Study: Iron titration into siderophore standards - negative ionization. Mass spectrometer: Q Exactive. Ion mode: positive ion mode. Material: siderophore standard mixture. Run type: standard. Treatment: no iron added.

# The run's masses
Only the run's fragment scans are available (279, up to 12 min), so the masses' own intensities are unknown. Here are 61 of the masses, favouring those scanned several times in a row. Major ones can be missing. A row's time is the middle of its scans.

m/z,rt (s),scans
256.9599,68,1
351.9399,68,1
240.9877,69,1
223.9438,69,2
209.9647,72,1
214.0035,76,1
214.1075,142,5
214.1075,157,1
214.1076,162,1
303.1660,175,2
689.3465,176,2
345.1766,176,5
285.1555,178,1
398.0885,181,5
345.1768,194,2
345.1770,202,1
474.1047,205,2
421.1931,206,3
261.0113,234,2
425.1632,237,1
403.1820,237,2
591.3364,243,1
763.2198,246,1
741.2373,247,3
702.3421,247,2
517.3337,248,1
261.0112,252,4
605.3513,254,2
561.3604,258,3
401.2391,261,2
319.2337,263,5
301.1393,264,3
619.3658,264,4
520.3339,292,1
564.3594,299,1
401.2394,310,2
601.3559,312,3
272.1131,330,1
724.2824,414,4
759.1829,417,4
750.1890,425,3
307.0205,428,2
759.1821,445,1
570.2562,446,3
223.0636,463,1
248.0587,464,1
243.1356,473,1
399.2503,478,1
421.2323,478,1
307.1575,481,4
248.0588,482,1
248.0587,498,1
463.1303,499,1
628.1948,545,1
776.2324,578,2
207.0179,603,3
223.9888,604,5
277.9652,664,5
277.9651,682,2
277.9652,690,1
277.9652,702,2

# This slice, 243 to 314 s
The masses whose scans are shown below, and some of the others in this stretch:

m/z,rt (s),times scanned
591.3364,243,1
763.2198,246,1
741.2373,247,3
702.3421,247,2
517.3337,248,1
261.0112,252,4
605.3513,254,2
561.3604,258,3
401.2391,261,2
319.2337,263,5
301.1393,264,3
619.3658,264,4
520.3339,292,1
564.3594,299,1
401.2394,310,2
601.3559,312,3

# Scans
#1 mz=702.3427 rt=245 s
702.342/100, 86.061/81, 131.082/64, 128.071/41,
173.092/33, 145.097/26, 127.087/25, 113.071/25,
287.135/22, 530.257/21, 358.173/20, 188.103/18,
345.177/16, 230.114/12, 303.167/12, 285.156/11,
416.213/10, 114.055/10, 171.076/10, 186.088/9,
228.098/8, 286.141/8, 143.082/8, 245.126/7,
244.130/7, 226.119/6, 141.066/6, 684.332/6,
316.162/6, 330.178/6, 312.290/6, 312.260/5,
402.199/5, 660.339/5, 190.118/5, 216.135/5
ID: Ion C28H48N9O12+, likely [M+H]+ of C28H47N9O12; structure open. Estimated probability 0.96. Class: Carboxylic acids and derivatives.
Structure candidates for C28H47N9O12 [M+H]+, most likely first:
CC(=O)N(O)CCCC1NC(=O)CNC(=O)CNC(=O)C(C)NC(=O)C(CCCN(O)C(C)=O)NC(=O)C(CCCN(O)C(C)=O)NC1=O (in silico) (15%)
CC(=O)N(O)CCCC1N=C(O)CN=C(O)C(C)N=C(O)CN=C(O)C(CCCN(O)C(C)=O)N=C(O)C(CCCN(O)C(C)=O)N=C1O (5%)
something else (80%)
Annotated peaks:
702.342 C28H48N9O12+ precursor
684.332 C28H46N9O11+
530.257 C21H36N7O9+
312.290 C19H38NO2+
245.126 C10H13N8+
226.119 C10H16N3O3+
216.135 C9H18N3O3+
190.118 C7H16N3O3+
188.103 C7H14N3O3+
186.088 C7H12N3O3+
173.092 C7H13N2O3+
171.076 C7H11N2O3+
145.097 C6H13N2O2+
143.082 C6H11N2O2+
141.066 C6H9N2O2+
131.082 C5H11N2O2+
128.071 C6H10NO2+
127.087 C6H11N2O+
114.055 C5H8NO2+
113.071 C5H9N2O+
86.061 C4H8NO+

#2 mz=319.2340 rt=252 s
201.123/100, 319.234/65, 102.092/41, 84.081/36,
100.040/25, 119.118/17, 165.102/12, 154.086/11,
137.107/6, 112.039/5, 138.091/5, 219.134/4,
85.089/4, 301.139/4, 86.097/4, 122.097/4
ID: Ion C14H31N4O4+, likely [M+H]+ of C14H30N4O4; structure open. Estimated probability 0.93.
Structure candidates for C14H30N4O4 [M+H]+, most likely first:
NCCCCCN(O)C(=O)CCC(=O)NCCCCCNO (in silico) (17%)
NCCCCCN(O)C(=O)CCC(=O)N(O)CCCCCN (in silico) (4%)
something else (79%)
Annotated peaks:
319.234 C14H31N4O4+ precursor
219.134 C9H19N2O4+
201.123 C9H17N2O3+
165.102 C9H13N2O+
154.086 C8H12NO2+
138.091 C8H12NO+
137.107 C8H13N2+
119.118 C5H15N2O+
112.039 C5H6NO2+
102.092 C5H12NO+
100.040 C4H6NO2+
84.081 C5H10N+

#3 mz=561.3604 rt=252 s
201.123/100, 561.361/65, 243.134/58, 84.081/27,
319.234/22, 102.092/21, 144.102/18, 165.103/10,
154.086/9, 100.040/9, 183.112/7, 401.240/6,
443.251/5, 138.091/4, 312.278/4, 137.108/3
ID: Neutral formula C25H48N6O8 ([M+H]+); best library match deferoxamine, SMILES CC(=O)N(O)CCCCCNC(=O)CCC(=O)N(O)CCCCCNC(=O)CCC(=O)N(O)CCCCCN. A positional isomer or stereoisomer could give the same spectrum.
Annotated peaks:
561.361 C25H49N6O8+ precursor
443.251 C20H35N4O7+
401.240 C18H33N4O6+
319.234 C14H31N4O4+ (piece *N(O)CCCCCNC(=O)CCC(=O)N(O)CCCCCN)
243.134 C11H19N2O4+ (piece *C(=O)CCC(=O)NCCCCCN(O)C(C)=O)
201.123 C9H17N2O3+
183.112 C9H15N2O2+
165.103 C9H13N2O+
154.086 C8H12NO2+
144.102 C7H14NO2+ (piece *CCCCCN(O)C(C)=O)
138.091 C8H12NO+
102.092 C5H12NO+
100.040 C4H6NO2+
84.081 C5H10N+

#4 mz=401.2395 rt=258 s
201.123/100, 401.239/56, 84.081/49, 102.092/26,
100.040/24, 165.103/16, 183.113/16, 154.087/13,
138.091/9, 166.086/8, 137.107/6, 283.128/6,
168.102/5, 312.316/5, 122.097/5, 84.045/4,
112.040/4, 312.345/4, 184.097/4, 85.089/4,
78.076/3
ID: Tentative: Bisucaberin (C18H32N4O6, [M+H]+), O=C1CCC(=O)N(O)CCCCCNC(=O)CCC(=O)N(O)CCCCCN1, or a close isomer. Belongs to Phenylpropanoids and polyketides > Macrolactams.
Annotated peaks:
401.239 C18H33N4O6+ precursor
283.128 C13H19N2O5+
201.123 C9H17N2O3+
184.097 C9H14NO3+
183.113 C9H15N2O2+
168.102 C9H14NO2+
166.086 C9H12NO2+
165.103 C9H13N2O+
154.087 C8H12NO2+
138.091 C8H12NO+
137.107 C8H13N2+
122.097 C8H12N+
112.040 C5H6NO2+
102.092 C5H12NO+
100.040 C4H6NO2+
84.081 C5H10N+
84.045 C4H6NO+

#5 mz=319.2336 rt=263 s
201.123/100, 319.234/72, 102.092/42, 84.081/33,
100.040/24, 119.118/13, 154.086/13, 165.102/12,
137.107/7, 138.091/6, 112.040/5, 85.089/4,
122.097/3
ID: Ion C14H31N4O4+, likely [M+H]+ of C14H30N4O4; structure open. Estimated probability 0.93.
Structure candidates for C14H30N4O4 [M+H]+, most likely first:
NCCCCCN(O)C(=O)CCC(=O)NCCCCCNO (in silico) (17%)
NCCCCCN(O)C(=O)CCC(=O)N(O)CCCCCN (in silico) (4%)
something else (79%)
Annotated peaks:
319.234 C14H31N4O4+ precursor
201.123 C9H17N2O3+
165.102 C9H13N2O+
154.086 C8H12NO2+
138.091 C8H12NO+
137.107 C8H13N2+
119.118 C5H15N2O+
112.040 C5H6NO2+
102.092 C5H12NO+
100.040 C4H6NO2+
84.081 C5H10N+

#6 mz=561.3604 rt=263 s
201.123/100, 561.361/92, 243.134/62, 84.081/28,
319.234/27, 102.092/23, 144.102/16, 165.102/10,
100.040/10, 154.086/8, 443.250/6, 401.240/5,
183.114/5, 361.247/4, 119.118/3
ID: C25H48N6O8, seen as [M+H]+. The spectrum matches deferoxamine, CC(=O)N(O)CCCCCNC(=O)CCC(=O)N(O)CCCCCNC(=O)CCC(=O)N(O)CCCCCN (MSI level 2). Compound class: Organic acids and derivatives > Carboxylic acids and derivatives.
Annotated peaks:
561.361 C25H49N6O8+ precursor
443.250 C20H35N4O7+
401.240 C18H33N4O6+
319.234 C14H31N4O4+ (piece *N(O)CCCCCNC(=O)CCC(=O)N(O)CCCCCN)
243.134 C11H19N2O4+ (piece *C(=O)CCC(=O)NCCCCCN(O)C(C)=O)
201.123 C9H17N2O3+
183.114 C9H15N2O2+
165.102 C9H13N2O+
154.086 C8H12NO2+
144.102 C7H14NO2+ (piece *CCCCCN(O)C(C)=O)
119.118 C5H15N2O+ (piece *N(O)CCCCCN)
102.092 C5H12NO+
100.040 C4H6NO2+
84.081 C5H10N+

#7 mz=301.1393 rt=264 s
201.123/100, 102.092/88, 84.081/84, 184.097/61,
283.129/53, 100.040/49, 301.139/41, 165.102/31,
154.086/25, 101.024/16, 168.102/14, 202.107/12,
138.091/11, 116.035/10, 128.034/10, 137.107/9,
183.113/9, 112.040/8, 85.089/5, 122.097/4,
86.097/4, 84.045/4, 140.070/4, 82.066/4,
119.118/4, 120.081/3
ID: Ion formula C13H21N2O6+; adduct and structure open. Estimated probability 0.99.
Annotated peaks:
301.139 C13H21N2O6+ precursor
283.129 C13H19N2O5+
202.107 C9H16NO4+
201.123 C9H17N2O3+
184.097 C9H14NO3+
183.113 C9H15N2O2+
168.102 C9H14NO2+
165.102 C9H13N2O+
154.086 C8H12NO2+
138.091 C8H12NO+
137.107 C8H13N2+
128.034 C5H6NO3+
122.097 C8H12N+
116.035 C4H6NO3+
112.040 C5H6NO2+
102.092 C5H12NO+
101.024 C4H5O3+
100.040 C4H6NO2+
86.097 C5H12N+
84.081 C5H10N+
84.045 C4H6NO+

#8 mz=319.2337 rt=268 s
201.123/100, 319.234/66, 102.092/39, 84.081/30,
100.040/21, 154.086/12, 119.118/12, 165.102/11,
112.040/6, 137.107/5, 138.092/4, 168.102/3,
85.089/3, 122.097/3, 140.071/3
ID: Ion C14H31N4O4+, likely [M+H]+ of C14H30N4O4; structure open. Estimated probability 0.93.
Structure candidates for C14H30N4O4 [M+H]+, most likely first:
NCCCCCN(O)C(=O)CCC(=O)NCCCCCNO (in silico) (17%)
NCCCCCN(O)C(=O)CCC(=O)N(O)CCCCCN (in silico) (4%)
something else (79%)
Annotated peaks:
319.234 C14H31N4O4+ precursor
201.123 C9H17N2O3+
165.102 C9H13N2O+
154.086 C8H12NO2+
138.092 C8H12NO+
137.107 C8H13N2+
119.118 C5H15N2O+
112.040 C5H6NO2+
102.092 C5H12NO+
100.040 C4H6NO2+
84.081 C5H10N+

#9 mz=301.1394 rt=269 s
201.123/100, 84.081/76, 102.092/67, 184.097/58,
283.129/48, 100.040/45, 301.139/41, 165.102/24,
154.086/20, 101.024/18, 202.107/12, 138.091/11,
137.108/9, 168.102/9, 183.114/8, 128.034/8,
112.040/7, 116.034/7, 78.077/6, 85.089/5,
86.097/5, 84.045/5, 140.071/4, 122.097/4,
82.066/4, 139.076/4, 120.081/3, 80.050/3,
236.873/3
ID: Ion formula C13H21N2O6+; adduct and structure open. Estimated probability 0.99.
Annotated peaks:
301.139 C13H21N2O6+ precursor
283.129 C13H19N2O5+
202.107 C9H16NO4+
201.123 C9H17N2O3+
184.097 C9H14NO3+
183.114 C9H15N2O2+
168.102 C9H14NO2+
165.102 C9H13N2O+
154.086 C8H12NO2+
140.071 C7H10NO2+
138.091 C8H12NO+
137.108 C8H13N2+
128.034 C5H6NO3+
116.034 C4H6NO3+
112.040 C5H6NO2+
102.092 C5H12NO+
101.024 C4H5O3+
100.040 C4H6NO2+
86.097 C5H12N+
84.081 C5H10N+
84.045 C4H6NO+

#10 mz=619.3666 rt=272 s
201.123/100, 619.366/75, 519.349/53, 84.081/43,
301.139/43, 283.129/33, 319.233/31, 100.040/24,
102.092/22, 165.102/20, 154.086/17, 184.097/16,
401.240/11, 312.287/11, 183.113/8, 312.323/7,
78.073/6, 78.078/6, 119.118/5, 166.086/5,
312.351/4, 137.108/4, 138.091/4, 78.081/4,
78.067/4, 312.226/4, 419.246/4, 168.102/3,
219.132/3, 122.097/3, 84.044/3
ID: Ion formula C27H51N6O10+; adduct and structure open. Estimated probability 1.00.
Annotated peaks:
619.366 C27H51N6O10+ precursor
519.349 C23H47N6O7+
319.233 C14H31N4O4+
283.129 C13H19N2O5+
201.123 C9H17N2O3+
184.097 C9H14NO3+
183.113 C9H15N2O2+
166.086 C9H12NO2+
165.102 C9H13N2O+
154.086 C8H12NO2+
138.091 C8H12NO+
137.108 C8H13N2+
119.118 C5H15N2O+
102.092 C5H12NO+
100.040 C4H6NO2+
84.081 C5H10N+

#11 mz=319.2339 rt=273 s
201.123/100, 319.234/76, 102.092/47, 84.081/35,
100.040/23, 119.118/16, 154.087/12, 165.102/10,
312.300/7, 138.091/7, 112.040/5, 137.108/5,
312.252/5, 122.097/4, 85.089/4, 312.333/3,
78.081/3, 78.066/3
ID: Ion C14H31N4O4+, likely [M+H]+ of C14H30N4O4; structure open. Estimated probability 0.92.
Structure candidates for C14H30N4O4 [M+H]+, most likely first:
NCCCCCN(O)C(=O)CCC(=O)NCCCCCNO (in silico) (17%)
NCCCCCN(O)C(=O)CCC(=O)N(O)CCCCCN (in silico) (4%)
something else (79%)
Annotated peaks:
319.234 C14H31N4O4+ precursor
201.123 C9H17N2O3+
165.102 C9H13N2O+
154.087 C8H12NO2+
138.091 C8H12NO+
137.108 C8H13N2+
122.097 C8H12N+
119.118 C5H15N2O+
112.040 C5H6NO2+
102.092 C5H12NO+
100.040 C4H6NO2+
84.081 C5H10N+

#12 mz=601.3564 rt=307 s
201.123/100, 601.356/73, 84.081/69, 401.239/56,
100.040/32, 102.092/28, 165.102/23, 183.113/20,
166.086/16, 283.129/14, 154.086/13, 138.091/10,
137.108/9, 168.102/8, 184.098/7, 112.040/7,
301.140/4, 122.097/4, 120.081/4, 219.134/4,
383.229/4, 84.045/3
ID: [M+H]+ of deferrioxamine E (C27H48N6O9); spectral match. O=C1CCC(=O)N(O)CCCCCNC(=O)CCC(=O)N(O)CCCCCNC(=O)CCC(=O)N(O)CCCCCN1. Compound class: Macrolactams.
Annotated peaks:
601.356 C27H49N6O9+ precursor
401.239 C18H33N4O6+
283.129 C13H19N2O5+
219.134 C9H19N2O4+
201.123 C9H17N2O3+
184.098 C9H14NO3+
183.113 C9H15N2O2+
168.102 C9H14NO2+
166.086 C9H12NO2+
165.102 C9H13N2O+
154.086 C8H12NO2+
138.091 C8H12NO+
137.108 C8H13N2+
122.097 C8H12N+
120.081 C8H10N+
112.040 C5H6NO2+
102.092 C5H12NO+
100.040 C4H6NO2+
84.081 C5H10N+
84.045 C4H6NO+

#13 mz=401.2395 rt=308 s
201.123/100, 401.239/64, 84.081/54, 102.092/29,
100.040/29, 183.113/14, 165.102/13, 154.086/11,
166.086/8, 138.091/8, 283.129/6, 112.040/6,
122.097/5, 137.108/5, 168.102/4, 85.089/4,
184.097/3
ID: [M+H]+ of C18H32N4O6. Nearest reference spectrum Bisucaberin, O=C1CCC(=O)N(O)CCCCCNC(=O)CCC(=O)N(O)CCCCCN1; the fit is partial, so an isomer is as likely.
Annotated peaks:
401.239 C18H33N4O6+ precursor
283.129 C13H19N2O5+
201.123 C9H17N2O3+
184.097 C9H14NO3+
183.113 C9H15N2O2+
168.102 C9H14NO2+
166.086 C9H12NO2+
165.102 C9H13N2O+
154.086 C8H12NO2+
138.091 C8H12NO+
137.108 C8H13N2+
122.097 C8H12N+
112.040 C5H6NO2+
102.092 C5H12NO+
100.040 C4H6NO2+
84.081 C5H10N+

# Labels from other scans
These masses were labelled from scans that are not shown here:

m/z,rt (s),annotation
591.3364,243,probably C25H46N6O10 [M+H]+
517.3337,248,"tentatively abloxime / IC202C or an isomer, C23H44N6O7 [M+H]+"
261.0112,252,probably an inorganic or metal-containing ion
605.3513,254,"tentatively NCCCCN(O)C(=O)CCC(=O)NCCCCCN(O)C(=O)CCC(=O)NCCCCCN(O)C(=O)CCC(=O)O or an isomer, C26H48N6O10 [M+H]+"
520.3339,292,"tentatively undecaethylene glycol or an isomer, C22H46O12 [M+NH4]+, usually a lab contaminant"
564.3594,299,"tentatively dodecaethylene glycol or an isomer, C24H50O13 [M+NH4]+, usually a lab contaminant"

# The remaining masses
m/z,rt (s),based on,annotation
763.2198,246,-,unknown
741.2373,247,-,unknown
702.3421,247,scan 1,probably C28H47N9O12 [M+H]+
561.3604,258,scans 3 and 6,"putatively deferoxamine, C25H48N6O8 [M+H]+"
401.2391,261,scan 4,"tentatively Bisucaberin or an isomer, C18H32N4O6 [M+H]+"
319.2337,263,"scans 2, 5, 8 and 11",probably C14H30N4O4 [M+H]+
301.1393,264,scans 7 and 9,C13H21N2O6+
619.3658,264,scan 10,C27H51N6O10+
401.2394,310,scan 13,"tentatively Bisucaberin or an isomer, C18H32N4O6 [M+H]+"
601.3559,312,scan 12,"putatively deferrioxamine E, C27H48N6O9 [M+H]+"